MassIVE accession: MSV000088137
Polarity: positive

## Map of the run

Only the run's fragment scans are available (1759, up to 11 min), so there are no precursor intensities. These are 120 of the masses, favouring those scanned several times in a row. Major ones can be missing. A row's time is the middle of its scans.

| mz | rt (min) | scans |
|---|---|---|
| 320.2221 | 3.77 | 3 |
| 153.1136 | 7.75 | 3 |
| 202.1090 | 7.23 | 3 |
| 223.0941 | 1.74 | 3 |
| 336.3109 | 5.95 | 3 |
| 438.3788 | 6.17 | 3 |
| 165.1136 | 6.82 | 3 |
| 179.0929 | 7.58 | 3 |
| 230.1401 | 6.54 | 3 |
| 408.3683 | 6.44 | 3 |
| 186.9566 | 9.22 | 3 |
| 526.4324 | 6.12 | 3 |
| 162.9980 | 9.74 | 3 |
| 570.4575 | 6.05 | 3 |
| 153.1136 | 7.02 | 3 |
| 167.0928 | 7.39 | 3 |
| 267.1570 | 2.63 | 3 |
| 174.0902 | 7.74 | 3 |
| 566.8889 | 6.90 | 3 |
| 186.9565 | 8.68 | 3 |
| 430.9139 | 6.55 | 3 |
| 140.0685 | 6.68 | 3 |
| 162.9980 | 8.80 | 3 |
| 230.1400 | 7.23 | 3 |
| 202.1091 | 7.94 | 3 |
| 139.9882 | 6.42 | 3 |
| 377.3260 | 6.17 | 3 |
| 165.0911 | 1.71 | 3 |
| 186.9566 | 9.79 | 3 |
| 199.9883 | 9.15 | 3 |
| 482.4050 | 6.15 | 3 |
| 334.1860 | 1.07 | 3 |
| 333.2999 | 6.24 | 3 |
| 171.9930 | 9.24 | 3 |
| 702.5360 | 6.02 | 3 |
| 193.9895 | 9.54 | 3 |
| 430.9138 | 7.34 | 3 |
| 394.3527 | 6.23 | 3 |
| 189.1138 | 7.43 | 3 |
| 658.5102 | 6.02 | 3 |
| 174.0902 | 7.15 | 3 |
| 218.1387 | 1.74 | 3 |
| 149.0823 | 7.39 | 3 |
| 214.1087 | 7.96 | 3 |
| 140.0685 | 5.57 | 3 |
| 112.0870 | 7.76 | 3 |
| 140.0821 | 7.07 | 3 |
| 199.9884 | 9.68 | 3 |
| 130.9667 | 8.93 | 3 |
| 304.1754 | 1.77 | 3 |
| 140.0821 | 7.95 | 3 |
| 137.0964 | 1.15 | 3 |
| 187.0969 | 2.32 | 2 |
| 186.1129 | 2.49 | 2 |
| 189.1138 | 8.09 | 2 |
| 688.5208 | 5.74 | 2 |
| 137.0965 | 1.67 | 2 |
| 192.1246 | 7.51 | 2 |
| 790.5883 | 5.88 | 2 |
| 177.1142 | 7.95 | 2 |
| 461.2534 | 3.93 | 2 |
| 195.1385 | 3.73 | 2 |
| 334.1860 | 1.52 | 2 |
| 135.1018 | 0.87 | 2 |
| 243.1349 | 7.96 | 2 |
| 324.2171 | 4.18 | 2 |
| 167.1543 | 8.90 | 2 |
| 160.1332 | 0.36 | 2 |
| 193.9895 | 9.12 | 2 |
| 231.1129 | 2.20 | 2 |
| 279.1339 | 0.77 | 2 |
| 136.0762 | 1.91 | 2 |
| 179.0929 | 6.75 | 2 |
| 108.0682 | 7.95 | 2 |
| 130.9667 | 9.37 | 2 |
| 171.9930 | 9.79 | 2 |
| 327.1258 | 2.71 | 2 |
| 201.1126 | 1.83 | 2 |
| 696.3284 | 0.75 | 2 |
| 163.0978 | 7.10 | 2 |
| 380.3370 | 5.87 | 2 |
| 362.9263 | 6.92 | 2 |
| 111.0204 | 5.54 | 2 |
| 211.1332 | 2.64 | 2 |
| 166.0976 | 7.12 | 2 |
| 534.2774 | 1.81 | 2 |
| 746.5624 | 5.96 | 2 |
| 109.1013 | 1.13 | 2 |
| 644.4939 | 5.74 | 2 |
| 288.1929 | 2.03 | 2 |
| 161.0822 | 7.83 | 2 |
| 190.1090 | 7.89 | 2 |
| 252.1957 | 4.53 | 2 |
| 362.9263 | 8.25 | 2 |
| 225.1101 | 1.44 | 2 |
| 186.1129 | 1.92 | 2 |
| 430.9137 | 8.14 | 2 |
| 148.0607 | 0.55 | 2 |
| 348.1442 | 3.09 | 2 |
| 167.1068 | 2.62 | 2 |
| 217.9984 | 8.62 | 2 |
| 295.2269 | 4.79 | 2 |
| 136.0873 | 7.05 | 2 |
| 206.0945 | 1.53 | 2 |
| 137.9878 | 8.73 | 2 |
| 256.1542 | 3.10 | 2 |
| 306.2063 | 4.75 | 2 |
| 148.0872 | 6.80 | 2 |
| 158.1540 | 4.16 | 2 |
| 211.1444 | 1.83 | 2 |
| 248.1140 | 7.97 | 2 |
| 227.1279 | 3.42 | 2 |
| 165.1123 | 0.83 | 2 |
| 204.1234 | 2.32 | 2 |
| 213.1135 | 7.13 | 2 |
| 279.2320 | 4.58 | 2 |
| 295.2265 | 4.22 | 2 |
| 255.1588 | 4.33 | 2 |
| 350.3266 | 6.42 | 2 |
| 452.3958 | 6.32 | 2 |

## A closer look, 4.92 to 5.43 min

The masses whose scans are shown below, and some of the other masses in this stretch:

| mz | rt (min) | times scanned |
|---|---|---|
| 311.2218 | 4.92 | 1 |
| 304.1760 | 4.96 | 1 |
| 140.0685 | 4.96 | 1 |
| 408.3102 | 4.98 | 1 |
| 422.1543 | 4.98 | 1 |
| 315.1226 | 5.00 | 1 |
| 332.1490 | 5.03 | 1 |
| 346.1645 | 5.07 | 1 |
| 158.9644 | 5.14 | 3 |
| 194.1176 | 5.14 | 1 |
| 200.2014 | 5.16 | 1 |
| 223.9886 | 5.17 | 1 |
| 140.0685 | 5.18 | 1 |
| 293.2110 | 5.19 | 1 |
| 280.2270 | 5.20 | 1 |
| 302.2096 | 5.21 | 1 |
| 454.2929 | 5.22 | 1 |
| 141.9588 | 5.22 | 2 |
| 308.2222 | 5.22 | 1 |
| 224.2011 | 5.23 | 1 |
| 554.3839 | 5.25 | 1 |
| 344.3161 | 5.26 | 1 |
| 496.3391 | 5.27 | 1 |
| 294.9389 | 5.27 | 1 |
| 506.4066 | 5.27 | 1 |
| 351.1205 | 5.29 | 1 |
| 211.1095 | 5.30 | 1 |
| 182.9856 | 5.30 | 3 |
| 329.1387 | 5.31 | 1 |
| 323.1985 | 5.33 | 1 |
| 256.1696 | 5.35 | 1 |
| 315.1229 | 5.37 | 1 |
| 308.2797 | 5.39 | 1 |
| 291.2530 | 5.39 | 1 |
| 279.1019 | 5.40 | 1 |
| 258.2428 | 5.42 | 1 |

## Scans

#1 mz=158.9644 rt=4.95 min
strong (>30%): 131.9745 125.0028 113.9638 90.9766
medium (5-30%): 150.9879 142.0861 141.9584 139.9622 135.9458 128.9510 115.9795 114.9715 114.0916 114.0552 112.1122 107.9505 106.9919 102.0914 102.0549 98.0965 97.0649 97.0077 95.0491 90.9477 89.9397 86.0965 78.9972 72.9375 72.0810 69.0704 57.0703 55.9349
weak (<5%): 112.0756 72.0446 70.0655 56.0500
Reads as salt cluster ion. This scan alone may not settle the call. Confidence 0.78.

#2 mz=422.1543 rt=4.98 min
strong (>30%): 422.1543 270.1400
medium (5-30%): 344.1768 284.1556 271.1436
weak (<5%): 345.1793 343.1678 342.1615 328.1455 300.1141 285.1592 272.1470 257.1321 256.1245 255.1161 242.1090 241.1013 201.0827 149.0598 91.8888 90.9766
[M+H]+ of C20H24FN3O4S; a weak lead is CC(C)c1nc(N(C)S(C)(=O)=O)nc(-c2ccc(F)cc2)c1C=CC1OCCO1 or something close to it. Confidence 0.52.
Peak formulas, by exact mass: 256.1245 C15H15FN3+; 270.1400 C16H17FN3+; 284.1556 C17H19FN3+; 344.1768 C19H23FN3O2+; 422.1543 precursor

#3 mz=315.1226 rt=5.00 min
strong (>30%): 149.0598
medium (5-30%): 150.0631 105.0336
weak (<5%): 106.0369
Likely Diethylene glycol dibenzoate, O=C(OCCOCCOC(=O)c1ccccc1)c1ccccc1 (C18H18O5, [M+H]+). Confidence 0.84.
Peak formulas, by exact mass: 105.0336 C7H5O+ benzoyl; 149.0598 C9H9O2+ (*CCOC(=O)c1ccccc1)
Structure candidates for C18H18O5 [M+H]+, most likely first: Diethylene glycol dibenzoate, O=C(OCCOCCOC(=O)c1ccccc1)c1ccccc1, p=84%; none of these, p=16%

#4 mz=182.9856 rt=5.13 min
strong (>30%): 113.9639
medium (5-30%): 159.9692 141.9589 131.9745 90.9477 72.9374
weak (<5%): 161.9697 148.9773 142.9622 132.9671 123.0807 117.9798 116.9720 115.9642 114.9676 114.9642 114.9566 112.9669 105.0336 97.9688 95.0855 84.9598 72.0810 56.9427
Reads as inorganic or metal-containing ion. Confidence 0.80.

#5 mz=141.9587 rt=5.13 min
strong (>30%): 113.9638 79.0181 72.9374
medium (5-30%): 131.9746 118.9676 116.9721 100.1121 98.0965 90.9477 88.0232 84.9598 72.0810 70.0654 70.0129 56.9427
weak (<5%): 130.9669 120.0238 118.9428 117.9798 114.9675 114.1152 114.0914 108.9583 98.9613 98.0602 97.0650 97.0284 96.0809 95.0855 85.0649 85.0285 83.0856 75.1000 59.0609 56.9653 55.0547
Reads as iron adduct ion (FeC3H4NO2+). Confidence 0.97.

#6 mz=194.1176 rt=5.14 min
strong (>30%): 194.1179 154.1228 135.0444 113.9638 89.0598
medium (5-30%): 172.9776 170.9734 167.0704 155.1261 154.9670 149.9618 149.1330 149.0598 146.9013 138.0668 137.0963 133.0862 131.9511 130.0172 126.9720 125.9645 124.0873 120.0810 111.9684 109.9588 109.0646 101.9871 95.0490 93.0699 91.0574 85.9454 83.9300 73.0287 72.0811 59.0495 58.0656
Likely formula C11H15NO2 ([M+H]+, ion C11H16NO2+). This scan alone may not settle the call. Confidence 0.78.
Peak formulas, by exact mass: 58.0656 C3H8N+; 59.0495 C3H7O+; 72.0811 C4H10N+; 73.0287 C3H5O2+; 93.0699 C7H9+; 95.0490 C6H7O+; 109.0646 C7H9O+; 120.0810 C8H10N+; 135.0444 C8H7O2+; 137.0963 C9H13O+; 149.0598 C9H9O2+; 194.1179 precursor

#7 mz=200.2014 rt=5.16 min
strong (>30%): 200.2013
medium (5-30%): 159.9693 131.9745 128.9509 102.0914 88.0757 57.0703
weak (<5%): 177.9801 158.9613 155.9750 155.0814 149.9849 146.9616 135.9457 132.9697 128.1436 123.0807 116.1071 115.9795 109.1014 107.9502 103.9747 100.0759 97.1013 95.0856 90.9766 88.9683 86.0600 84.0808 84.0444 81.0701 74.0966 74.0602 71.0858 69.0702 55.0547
Likely formula C12H25NO ([M+H]+, ion C12H26NO+).

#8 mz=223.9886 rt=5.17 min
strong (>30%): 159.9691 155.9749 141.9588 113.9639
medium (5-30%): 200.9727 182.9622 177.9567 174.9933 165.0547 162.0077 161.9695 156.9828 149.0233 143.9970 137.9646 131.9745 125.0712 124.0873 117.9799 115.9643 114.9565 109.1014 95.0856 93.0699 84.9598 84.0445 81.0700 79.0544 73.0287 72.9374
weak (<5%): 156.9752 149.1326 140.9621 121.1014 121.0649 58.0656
Reads as inorganic or metal-containing ion. Confidence 0.80.

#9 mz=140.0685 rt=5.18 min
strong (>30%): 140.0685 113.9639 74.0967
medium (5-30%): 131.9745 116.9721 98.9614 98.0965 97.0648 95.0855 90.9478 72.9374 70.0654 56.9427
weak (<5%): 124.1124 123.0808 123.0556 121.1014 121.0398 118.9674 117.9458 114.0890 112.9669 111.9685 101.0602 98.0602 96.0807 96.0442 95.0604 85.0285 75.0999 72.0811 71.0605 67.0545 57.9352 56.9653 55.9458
Small ions: 70.0654 C4H8N+. No formula scored well. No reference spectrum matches.

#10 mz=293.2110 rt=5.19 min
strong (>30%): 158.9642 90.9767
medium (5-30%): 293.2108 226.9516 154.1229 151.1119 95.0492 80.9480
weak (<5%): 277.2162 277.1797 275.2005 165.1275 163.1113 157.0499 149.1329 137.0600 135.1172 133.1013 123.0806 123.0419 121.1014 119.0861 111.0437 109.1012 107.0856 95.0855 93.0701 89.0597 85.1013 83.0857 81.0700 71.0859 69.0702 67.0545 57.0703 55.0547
Ion formula C18H29O3+; adduct and structure open. This scan alone may not settle the call. Much of the strong signal is not assigned to this ion.

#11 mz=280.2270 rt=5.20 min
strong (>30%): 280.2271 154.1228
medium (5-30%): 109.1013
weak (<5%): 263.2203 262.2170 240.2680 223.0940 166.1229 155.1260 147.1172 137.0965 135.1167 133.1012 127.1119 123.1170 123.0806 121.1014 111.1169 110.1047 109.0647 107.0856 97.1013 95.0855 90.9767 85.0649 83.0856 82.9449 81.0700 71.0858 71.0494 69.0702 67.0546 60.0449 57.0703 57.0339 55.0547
Ion formula C17H30NO2+; adduct and structure open. Confidence 1.00.
Peak formulas, by exact mass: 57.0339 C3H5O+; 57.0703 C4H9+; 67.0546 C5H7+; 69.0702 C5H9+; 81.0700 C6H9+; 83.0856 C6H11+; 95.0855 C7H11+; 97.1013 C7H13+; 109.1013 C8H13+; 154.1228 C9H16NO+; 166.1229 C10H16NO+; 262.2170 C17H28NO+; 280.2271 precursor

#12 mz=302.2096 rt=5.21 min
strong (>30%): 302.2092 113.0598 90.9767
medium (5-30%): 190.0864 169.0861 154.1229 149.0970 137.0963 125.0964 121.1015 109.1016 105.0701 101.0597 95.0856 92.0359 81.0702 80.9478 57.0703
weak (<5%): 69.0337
Ion formula C17H29NNaO2+; adduct and structure open. This ion alone may not settle the call. Confidence 0.98.
Peak formulas, by exact mass: 57.0703 C4H9+; 69.0337 C4H5O+; 81.0702 C6H9+; 95.0856 C7H11+; 101.0597 C5H9O2+; 105.0701 C8H9+; 109.1016 C8H13+; 113.0598 C6H9O2+; 121.1015 C9H13+; 125.0964 C8H13O+; 137.0963 C9H13O+; 149.0970 C10H13O+; 154.1229 C9H16NO+; 302.2092 precursor

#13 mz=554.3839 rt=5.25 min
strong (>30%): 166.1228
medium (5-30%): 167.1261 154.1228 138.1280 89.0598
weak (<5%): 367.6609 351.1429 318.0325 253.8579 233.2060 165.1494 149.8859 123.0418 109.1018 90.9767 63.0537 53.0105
Formula candidates: C34H52NO5+, score 0.55. If C34H52NO5+: assigned ions: 166.1228 C10H16NO+, 154.1228 C9H16NO+, 138.1280 C9H16N+. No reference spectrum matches.

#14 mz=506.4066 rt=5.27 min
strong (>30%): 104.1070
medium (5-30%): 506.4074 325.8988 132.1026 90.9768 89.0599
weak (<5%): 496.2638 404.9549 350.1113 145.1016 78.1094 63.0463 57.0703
Small ions: 132.1026 C6H14NO2+, 104.1070 C5H14NO+, 89.0599 C4H9O2+. Formula candidates: C27H56NO7+, score 0.44. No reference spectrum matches.

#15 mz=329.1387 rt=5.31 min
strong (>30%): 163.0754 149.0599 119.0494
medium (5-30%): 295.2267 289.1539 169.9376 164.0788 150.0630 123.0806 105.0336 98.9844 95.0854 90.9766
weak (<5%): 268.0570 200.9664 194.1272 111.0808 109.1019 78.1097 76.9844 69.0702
[M+H]+ of C19H20O5; best candidate, uncertain: 2-(2-benzoyloxyethoxy)ethyl 4-methylbenzoate, Cc1ccc(C(=O)OCCOCCOC(=O)c2ccccc2)cc1. Confidence 0.59. Class: Benzene and substituted derivatives.
Peak formulas, by exact mass: 95.0854 C7H11+; 105.0336 C7H5O+; 119.0494 C8H7O+; 123.0806 C8H11O+; 149.0599 C9H9O2+; 163.0754 C10H11O2+
Structure candidates for C19H20O5 [M+H]+, most likely first: 2-(2-benzoyloxyethoxy)ethyl 4-methylbenzoate, Cc1ccc(C(=O)OCCOCCOC(=O)c2ccccc2)cc1, p=59%; none of these, p=41%

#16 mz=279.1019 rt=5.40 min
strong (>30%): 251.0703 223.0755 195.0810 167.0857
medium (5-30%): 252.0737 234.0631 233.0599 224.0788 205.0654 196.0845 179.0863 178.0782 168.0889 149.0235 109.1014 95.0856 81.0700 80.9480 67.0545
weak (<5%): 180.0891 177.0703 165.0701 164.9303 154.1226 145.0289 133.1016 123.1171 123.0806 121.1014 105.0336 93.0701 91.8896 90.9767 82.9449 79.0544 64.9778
Likely formula C18H14O3 ([M+H]+, ion C18H15O3+). Confidence 0.95.
Peak formulas, by exact mass: 67.0545 C5H7+; 81.0700 C6H9+; 149.0235 C8H5O3+; 167.0857 C13H11+; 177.0703 C14H9+; 179.0863 C14H11+; 195.0810 C14H11O+; 205.0654 C15H9O+; 223.0755 C15H11O2+; 233.0599 C16H9O2+; 251.0703 C16H11O3+
Structure candidates for C18H14O3 [M+H]+, most likely first: 2-ethoxy-3-phenylnaphthalene-1,4-dione, CCOC1=C(c2ccccc2)C(=O)c2ccccc2C1=O, p=34%; 2-ethoxy-6-phenylnaphthalene-1,4-dione, CCOC1=CC(=O)c2cc(-c3ccccc3)ccc2C1=O, p=12%; 2-(4-ethoxyphenyl)naphthalene-1,4-dione, CCOc1ccc(C2=CC(=O)c3ccccc3C2=O)cc1, p=5%; 2-ethoxy-5-phenylnaphthalene-1,4-dione, CCOC1=CC(=O)c2c(cccc2-c2ccccc2)C1=O, p=3%; none of these, p=46%

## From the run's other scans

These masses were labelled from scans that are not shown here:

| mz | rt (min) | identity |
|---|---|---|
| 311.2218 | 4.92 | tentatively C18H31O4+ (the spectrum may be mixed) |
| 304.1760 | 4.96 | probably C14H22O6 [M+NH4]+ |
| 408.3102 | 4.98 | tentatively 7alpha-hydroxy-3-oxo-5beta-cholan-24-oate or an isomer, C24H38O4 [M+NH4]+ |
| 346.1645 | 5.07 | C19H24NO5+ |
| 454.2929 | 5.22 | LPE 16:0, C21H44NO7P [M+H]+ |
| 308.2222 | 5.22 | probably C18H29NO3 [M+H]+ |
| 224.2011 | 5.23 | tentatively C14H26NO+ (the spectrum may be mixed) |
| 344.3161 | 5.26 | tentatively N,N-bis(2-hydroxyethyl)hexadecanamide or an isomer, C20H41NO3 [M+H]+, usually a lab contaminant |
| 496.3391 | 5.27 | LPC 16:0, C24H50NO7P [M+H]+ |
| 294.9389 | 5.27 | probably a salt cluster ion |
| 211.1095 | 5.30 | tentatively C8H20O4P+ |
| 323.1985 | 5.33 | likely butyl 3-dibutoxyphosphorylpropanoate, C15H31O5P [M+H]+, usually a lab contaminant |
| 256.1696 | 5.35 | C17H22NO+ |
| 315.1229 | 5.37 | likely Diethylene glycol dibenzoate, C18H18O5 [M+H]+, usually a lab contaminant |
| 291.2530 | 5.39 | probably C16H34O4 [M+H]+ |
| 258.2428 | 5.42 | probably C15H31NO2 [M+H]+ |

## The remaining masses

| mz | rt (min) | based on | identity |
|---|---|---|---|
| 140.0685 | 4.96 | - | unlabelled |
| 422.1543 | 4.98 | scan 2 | tentatively CC(C)c1nc(N(C)S(C)(=O)=O)nc(-c2ccc(F)cc2)c1C=CC1OCCO1 or an isomer, C20H24FN3O4S [M+H]+ |
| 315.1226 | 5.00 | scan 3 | likely Diethylene glycol dibenzoate, C18H18O5 [M+H]+, usually a lab contaminant |
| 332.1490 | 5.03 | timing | probably [M+NH4]+ of the molecule that gives 315.1226 (likely Diethylene glycol dibenzoate), usually a lab contaminant |
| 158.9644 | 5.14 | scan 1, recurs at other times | probably a salt cluster ion (perhaps background, or a peak's tail) |
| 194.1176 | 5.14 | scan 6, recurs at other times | probably C11H15NO2 [M+H]+ (perhaps background, or a peak's tail) |
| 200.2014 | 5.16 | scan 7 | probably C12H25NO [M+H]+ |
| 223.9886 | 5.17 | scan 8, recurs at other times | probably an inorganic or metal-containing ion (perhaps background, or a peak's tail) |
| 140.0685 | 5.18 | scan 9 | unlabelled |
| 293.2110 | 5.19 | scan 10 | probably C18H29O3+ (the spectrum may be mixed) |
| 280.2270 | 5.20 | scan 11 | C17H30NO2+ |
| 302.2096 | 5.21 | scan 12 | probably C17H29NNaO2+ |
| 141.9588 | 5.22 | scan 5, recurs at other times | probably an iron adduct ion (perhaps background, or a peak's tail) |
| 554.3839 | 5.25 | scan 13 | unlabelled |
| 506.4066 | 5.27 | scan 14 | unlabelled |
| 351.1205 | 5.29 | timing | probably [M+Na]+ of the molecule that gives 329.1387 (tentatively 2-(2-benzoyloxyethoxy)ethyl 4-methylbenzoate), usually a lab contaminant |
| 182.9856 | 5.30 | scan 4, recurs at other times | probably an inorganic or metal-containing ion (perhaps background, or a peak's tail) |
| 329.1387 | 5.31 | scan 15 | tentatively 2-(2-benzoyloxyethoxy)ethyl 4-methylbenzoate, C19H20O5 [M+H]+, usually a lab contaminant |
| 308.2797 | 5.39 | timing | probably [M+NH4]+ of the molecule that gives 291.2530 (C16H34O4) |
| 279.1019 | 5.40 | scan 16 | probably C18H14O3 [M+H]+ |

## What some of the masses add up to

- At 5.00 min, 2 masses probably come from one molecule, likely Diethylene glycol dibenzoate (C18H18O5), usually a lab contaminant: 315.1226 [M+H]+ and 332.1490 [M+NH4]+.
- At 5.31 min, 2 masses probably come from one molecule, tentatively 2-(2-benzoyloxyethoxy)ethyl 4-methylbenzoate (C19H20O5), usually a lab contaminant: 329.1387 [M+H]+ and 351.1205 [M+Na]+.
- At 5.39 min, 2 masses probably come from one molecule, C16H34O4: 291.2530 [M+H]+ and 308.2797 [M+NH4]+.